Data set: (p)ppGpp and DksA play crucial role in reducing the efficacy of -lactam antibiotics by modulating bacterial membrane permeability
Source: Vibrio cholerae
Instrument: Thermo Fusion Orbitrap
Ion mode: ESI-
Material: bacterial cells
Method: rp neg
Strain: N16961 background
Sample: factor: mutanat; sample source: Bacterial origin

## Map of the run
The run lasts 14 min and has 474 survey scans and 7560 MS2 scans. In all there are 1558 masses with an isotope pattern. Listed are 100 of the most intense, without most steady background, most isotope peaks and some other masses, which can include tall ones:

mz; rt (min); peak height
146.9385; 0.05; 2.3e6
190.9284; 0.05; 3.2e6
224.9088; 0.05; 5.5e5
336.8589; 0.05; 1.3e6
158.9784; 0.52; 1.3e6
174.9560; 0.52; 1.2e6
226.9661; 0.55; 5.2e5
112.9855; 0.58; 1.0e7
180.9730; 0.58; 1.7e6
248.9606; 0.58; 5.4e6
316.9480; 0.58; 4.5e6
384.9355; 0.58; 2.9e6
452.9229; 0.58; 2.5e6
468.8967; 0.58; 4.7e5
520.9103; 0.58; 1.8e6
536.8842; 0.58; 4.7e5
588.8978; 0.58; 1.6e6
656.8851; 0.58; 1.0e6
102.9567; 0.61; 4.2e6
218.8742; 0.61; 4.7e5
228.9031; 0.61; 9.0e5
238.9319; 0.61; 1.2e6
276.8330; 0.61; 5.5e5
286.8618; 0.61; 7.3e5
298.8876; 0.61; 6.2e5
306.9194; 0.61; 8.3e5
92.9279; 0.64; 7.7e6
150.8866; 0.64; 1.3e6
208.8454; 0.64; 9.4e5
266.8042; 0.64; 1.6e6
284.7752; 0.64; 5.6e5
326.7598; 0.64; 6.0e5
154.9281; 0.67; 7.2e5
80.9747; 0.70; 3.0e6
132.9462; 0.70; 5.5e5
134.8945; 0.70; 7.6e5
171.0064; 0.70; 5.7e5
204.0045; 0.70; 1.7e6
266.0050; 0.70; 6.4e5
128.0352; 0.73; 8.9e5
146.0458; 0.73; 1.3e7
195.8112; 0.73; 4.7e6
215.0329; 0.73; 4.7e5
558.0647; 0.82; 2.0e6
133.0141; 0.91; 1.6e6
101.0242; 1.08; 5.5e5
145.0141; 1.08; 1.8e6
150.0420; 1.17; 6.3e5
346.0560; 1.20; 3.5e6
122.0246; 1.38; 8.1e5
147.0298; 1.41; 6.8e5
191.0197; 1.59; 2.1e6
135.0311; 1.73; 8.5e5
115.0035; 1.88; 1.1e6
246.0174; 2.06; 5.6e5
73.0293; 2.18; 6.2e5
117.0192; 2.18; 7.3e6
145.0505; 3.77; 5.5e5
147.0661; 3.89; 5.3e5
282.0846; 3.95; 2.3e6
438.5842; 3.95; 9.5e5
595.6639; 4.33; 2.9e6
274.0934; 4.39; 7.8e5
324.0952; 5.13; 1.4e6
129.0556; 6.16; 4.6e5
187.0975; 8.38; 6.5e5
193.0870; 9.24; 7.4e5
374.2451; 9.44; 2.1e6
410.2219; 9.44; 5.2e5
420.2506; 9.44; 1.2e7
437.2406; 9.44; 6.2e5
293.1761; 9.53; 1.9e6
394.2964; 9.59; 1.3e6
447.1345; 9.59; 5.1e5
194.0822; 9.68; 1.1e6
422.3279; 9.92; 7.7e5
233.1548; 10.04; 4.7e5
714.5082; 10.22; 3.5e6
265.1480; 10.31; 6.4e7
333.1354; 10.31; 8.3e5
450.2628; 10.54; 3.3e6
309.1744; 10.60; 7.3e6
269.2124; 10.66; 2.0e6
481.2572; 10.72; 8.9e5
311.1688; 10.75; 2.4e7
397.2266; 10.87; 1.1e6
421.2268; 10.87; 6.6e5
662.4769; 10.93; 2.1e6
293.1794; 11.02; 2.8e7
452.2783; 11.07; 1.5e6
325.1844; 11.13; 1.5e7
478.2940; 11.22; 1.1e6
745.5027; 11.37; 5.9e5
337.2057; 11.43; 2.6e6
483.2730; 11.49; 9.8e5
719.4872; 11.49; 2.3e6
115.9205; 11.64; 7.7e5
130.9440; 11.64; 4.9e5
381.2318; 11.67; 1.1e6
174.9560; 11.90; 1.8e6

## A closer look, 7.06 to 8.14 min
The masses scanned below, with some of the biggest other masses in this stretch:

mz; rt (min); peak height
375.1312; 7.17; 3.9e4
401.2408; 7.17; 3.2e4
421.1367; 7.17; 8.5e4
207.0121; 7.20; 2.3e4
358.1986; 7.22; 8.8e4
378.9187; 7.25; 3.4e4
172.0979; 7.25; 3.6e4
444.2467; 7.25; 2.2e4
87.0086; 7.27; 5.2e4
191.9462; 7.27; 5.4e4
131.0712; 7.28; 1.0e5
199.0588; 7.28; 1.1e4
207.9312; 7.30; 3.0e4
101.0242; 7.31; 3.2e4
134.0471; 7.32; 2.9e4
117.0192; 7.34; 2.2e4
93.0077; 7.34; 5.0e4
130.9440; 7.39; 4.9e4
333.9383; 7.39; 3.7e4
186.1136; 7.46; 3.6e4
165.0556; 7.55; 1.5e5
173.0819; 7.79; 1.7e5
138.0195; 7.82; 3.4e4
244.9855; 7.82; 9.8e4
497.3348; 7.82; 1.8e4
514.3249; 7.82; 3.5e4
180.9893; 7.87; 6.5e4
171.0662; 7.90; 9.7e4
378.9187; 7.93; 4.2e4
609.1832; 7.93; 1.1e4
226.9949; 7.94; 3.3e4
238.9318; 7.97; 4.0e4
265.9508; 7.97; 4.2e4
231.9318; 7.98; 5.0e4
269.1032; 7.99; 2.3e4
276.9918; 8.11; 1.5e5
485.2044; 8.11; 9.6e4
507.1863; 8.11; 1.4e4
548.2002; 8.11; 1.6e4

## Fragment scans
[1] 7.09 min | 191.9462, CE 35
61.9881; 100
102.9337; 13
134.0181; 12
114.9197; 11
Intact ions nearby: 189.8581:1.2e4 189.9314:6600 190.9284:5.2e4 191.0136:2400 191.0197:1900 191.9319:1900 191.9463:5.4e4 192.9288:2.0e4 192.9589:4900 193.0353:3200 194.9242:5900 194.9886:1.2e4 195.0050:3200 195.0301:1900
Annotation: Likely inorganic or metal-containing ion. A better scan would help confirm this.

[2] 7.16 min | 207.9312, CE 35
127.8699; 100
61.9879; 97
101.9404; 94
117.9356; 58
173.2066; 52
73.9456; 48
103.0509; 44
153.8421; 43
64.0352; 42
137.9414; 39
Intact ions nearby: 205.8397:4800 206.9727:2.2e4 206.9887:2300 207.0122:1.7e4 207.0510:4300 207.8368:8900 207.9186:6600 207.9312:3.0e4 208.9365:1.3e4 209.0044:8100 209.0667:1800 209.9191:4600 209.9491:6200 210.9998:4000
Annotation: Likely inorganic or metal-containing ion.

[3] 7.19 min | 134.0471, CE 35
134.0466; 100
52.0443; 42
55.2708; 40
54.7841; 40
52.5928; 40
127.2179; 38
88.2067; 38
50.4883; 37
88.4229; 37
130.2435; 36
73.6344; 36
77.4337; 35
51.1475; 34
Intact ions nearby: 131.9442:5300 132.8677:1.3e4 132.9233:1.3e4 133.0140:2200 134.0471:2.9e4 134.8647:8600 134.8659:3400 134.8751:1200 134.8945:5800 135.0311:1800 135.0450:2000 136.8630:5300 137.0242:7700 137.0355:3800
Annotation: Tentative composition C5H4N5-. A better scan would help confirm this. Some main peaks are unassigned, so the spectrum may be mixed.

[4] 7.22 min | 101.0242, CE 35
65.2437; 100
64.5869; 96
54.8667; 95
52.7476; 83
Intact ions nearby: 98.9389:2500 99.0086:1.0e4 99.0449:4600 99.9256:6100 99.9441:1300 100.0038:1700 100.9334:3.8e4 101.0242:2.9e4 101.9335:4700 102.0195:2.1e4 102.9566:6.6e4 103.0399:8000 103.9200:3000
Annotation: Composition C4H5O3-; not identified further. A better scan would help confirm this. Some main peaks are unassigned, so the spectrum may be mixed. The spectrum may be mixed.

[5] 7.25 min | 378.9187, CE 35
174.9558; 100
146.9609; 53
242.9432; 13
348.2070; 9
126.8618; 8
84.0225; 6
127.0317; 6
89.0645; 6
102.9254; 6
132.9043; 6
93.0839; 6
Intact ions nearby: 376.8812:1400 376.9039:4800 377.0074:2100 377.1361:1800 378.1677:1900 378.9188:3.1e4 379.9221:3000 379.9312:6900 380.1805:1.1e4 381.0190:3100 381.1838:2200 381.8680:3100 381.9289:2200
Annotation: Likely inorganic or metal-containing ion.

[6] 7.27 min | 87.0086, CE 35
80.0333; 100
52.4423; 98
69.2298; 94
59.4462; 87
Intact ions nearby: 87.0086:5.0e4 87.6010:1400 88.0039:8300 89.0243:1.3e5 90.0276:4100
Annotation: Tentative composition C3H3O3-. May be an in-source fragment. Some main peaks are unassigned, so the spectrum may be mixed.

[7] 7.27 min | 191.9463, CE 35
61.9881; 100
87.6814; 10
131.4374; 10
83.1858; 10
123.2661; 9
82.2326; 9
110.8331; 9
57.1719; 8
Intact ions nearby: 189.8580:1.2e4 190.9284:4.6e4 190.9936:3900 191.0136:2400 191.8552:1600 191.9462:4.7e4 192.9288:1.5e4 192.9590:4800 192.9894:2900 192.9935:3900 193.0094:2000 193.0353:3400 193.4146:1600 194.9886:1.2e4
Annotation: Likely inorganic or metal-containing ion. A better scan would help confirm this.

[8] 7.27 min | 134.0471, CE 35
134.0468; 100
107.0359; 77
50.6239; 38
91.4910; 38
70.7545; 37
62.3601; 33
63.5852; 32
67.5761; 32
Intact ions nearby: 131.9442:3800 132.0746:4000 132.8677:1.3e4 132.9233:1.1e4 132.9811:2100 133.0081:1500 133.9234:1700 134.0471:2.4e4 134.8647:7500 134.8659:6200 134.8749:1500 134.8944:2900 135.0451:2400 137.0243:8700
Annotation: Mass differences fit HCN to 107.0359. Tentative composition C5H4N5-. A better scan would help confirm this. Some main peaks are unassigned, so the spectrum may be mixed.

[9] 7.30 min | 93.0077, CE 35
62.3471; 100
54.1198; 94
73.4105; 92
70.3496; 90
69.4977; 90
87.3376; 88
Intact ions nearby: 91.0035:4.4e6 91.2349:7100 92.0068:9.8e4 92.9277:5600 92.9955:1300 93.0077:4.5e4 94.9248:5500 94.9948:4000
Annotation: Likely inorganic or metal-containing ion. A better scan would help confirm this.

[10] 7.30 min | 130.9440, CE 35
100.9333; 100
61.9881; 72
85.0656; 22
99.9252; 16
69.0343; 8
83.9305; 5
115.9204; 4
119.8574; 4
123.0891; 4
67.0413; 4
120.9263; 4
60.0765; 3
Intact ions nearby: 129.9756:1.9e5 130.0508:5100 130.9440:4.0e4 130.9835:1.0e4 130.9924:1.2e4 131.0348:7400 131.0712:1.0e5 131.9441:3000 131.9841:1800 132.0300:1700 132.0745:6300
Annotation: Likely inorganic or metal-containing ion. The spectrum may be mixed.

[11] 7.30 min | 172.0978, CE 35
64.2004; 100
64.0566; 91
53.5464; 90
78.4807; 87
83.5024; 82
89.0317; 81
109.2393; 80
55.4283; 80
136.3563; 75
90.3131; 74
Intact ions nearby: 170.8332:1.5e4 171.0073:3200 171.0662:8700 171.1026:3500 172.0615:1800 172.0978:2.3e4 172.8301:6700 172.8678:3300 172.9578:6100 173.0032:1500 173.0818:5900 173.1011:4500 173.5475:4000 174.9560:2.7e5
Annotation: Tentative composition C8H14NO3-. A better scan would help confirm this. Some main peaks are unassigned, so the spectrum may be mixed.

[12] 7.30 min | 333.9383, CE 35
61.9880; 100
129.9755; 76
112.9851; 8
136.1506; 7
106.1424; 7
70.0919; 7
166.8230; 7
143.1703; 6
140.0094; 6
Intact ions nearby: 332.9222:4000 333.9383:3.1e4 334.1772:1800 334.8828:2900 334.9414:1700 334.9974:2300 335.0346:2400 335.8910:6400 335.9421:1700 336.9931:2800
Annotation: Reads as salt cluster ion (C4H4NO11Na4-).

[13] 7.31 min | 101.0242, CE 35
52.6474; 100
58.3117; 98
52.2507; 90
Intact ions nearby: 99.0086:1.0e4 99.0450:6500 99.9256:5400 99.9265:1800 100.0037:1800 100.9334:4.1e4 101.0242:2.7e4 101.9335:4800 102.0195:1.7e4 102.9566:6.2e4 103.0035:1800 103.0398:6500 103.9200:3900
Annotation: Composition C4H5O3-; not identified further. A better scan would help confirm this. Some main peaks are unassigned, so the spectrum may be mixed. The spectrum may be mixed.

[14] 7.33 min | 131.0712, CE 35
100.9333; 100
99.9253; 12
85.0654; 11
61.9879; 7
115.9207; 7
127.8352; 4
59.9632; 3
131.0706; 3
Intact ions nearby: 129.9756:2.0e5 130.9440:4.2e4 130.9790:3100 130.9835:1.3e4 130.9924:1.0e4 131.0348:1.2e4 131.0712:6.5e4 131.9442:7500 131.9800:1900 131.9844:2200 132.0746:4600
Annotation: Likely inorganic or metal-containing ion. The spectrum may be mixed.

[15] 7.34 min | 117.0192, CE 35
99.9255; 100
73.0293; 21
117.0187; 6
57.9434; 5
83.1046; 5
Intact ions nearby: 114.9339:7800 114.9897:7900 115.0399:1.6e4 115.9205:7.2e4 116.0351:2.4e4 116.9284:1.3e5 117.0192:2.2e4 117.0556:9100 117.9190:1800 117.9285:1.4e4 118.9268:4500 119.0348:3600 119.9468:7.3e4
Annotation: Likely inorganic or metal-containing ion. The spectrum may be mixed.

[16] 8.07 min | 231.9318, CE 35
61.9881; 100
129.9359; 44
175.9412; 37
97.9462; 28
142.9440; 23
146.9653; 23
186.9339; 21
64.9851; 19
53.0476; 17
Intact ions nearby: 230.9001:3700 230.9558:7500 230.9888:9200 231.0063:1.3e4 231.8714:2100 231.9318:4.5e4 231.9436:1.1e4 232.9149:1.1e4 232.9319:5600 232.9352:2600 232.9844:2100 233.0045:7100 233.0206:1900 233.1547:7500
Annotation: Likely inorganic or metal-containing ion.

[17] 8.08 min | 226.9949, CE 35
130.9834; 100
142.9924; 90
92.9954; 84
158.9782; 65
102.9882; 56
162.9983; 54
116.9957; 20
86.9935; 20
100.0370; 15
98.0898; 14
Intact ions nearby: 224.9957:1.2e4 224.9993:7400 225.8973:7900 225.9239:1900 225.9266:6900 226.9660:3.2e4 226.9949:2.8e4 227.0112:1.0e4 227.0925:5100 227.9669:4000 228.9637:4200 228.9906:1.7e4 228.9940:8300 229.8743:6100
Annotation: Composition C5H2F7O2-; not identified further. Some main peaks are unassigned, so the spectrum may be mixed. The spectrum may be mixed.

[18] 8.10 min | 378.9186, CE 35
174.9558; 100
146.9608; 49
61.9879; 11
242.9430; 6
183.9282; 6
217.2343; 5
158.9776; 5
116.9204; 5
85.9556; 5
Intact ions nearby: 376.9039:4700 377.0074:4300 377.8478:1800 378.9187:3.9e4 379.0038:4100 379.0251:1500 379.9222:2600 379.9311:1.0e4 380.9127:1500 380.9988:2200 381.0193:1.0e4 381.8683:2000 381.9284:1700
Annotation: Likely inorganic or metal-containing ion.

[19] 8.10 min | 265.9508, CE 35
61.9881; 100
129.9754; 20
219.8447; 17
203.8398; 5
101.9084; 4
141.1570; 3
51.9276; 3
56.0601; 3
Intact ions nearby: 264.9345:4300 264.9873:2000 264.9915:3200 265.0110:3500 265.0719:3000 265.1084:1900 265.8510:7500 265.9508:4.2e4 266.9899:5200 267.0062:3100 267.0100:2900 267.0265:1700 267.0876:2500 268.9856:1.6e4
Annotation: Reads as salt cluster ion (C3H3NO9Na3-).

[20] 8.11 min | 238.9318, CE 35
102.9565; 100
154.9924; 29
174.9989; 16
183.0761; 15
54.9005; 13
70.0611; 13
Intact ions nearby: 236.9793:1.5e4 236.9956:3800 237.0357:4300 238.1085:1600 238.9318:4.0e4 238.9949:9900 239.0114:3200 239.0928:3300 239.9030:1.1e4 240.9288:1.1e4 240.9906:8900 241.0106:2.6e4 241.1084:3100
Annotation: Reads as salt cluster ion (C3H3O6ClNa3-). A better scan would help confirm this.

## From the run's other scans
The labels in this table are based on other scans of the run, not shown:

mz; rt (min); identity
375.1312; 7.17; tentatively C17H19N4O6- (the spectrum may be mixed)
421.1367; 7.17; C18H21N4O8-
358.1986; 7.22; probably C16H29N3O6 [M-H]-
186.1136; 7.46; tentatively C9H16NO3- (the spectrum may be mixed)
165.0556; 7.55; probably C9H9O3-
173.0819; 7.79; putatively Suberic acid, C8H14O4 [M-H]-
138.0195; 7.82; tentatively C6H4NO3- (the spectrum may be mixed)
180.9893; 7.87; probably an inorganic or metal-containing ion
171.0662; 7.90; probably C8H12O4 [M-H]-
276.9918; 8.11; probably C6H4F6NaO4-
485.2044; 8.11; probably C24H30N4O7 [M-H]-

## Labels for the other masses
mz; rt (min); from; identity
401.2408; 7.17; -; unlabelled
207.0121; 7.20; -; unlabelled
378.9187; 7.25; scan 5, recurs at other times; probably an inorganic or metal-containing ion (perhaps background, or a peak's tail)
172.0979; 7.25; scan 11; tentatively C8H14NO3- (the spectrum may be mixed)
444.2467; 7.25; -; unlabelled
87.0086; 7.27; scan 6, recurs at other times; tentatively C3H3O3- (the spectrum may be mixed) (perhaps background, or a peak's tail)
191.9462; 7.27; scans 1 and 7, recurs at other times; probably an inorganic or metal-containing ion (perhaps background, or a peak's tail)
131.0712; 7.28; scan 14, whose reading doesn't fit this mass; unlabelled
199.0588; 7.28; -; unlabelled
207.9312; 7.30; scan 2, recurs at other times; probably an inorganic or metal-containing ion (perhaps background, or a peak's tail)
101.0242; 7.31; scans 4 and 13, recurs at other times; probably C4H5O3- (the spectrum may be mixed) (perhaps background, or a peak's tail)
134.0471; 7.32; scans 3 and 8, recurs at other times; tentatively C5H4N5- (the spectrum may be mixed) (perhaps background, or a peak's tail)
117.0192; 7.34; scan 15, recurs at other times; probably an inorganic or metal-containing ion (perhaps background, or a peak's tail)
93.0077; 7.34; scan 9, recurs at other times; probably an inorganic or metal-containing ion (perhaps background, or a peak's tail)
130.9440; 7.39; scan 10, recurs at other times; probably an inorganic or metal-containing ion (perhaps background, or a peak's tail)
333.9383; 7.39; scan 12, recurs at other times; probably a salt cluster ion (perhaps background, or a peak's tail)
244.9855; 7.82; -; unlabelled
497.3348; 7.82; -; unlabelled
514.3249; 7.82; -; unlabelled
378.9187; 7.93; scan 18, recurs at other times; probably an inorganic or metal-containing ion (perhaps background, or a peak's tail)
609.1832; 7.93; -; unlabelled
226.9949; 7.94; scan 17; probably C5H2F7O2- (the spectrum may be mixed)
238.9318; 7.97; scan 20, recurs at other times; probably a salt cluster ion (perhaps background, or a peak's tail)
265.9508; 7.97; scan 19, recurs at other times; probably a salt cluster ion (perhaps background, or a peak's tail)
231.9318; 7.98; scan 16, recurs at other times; probably an inorganic or metal-containing ion (perhaps background, or a peak's tail)
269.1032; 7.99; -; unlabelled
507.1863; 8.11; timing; probably [M+Na-2H]- of the molecule that gives 485.2044 (C24H30N4O7)
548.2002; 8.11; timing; probably [M+NO3]- of the molecule that gives 485.2044 (C24H30N4O7)

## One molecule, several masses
- At 8.11 min, 3 masses probably come from one molecule, C24H30N4O7: 485.2044 [M-H]-, 548.2002 [M+NO3]- and 507.1863 [M+Na-2H]-.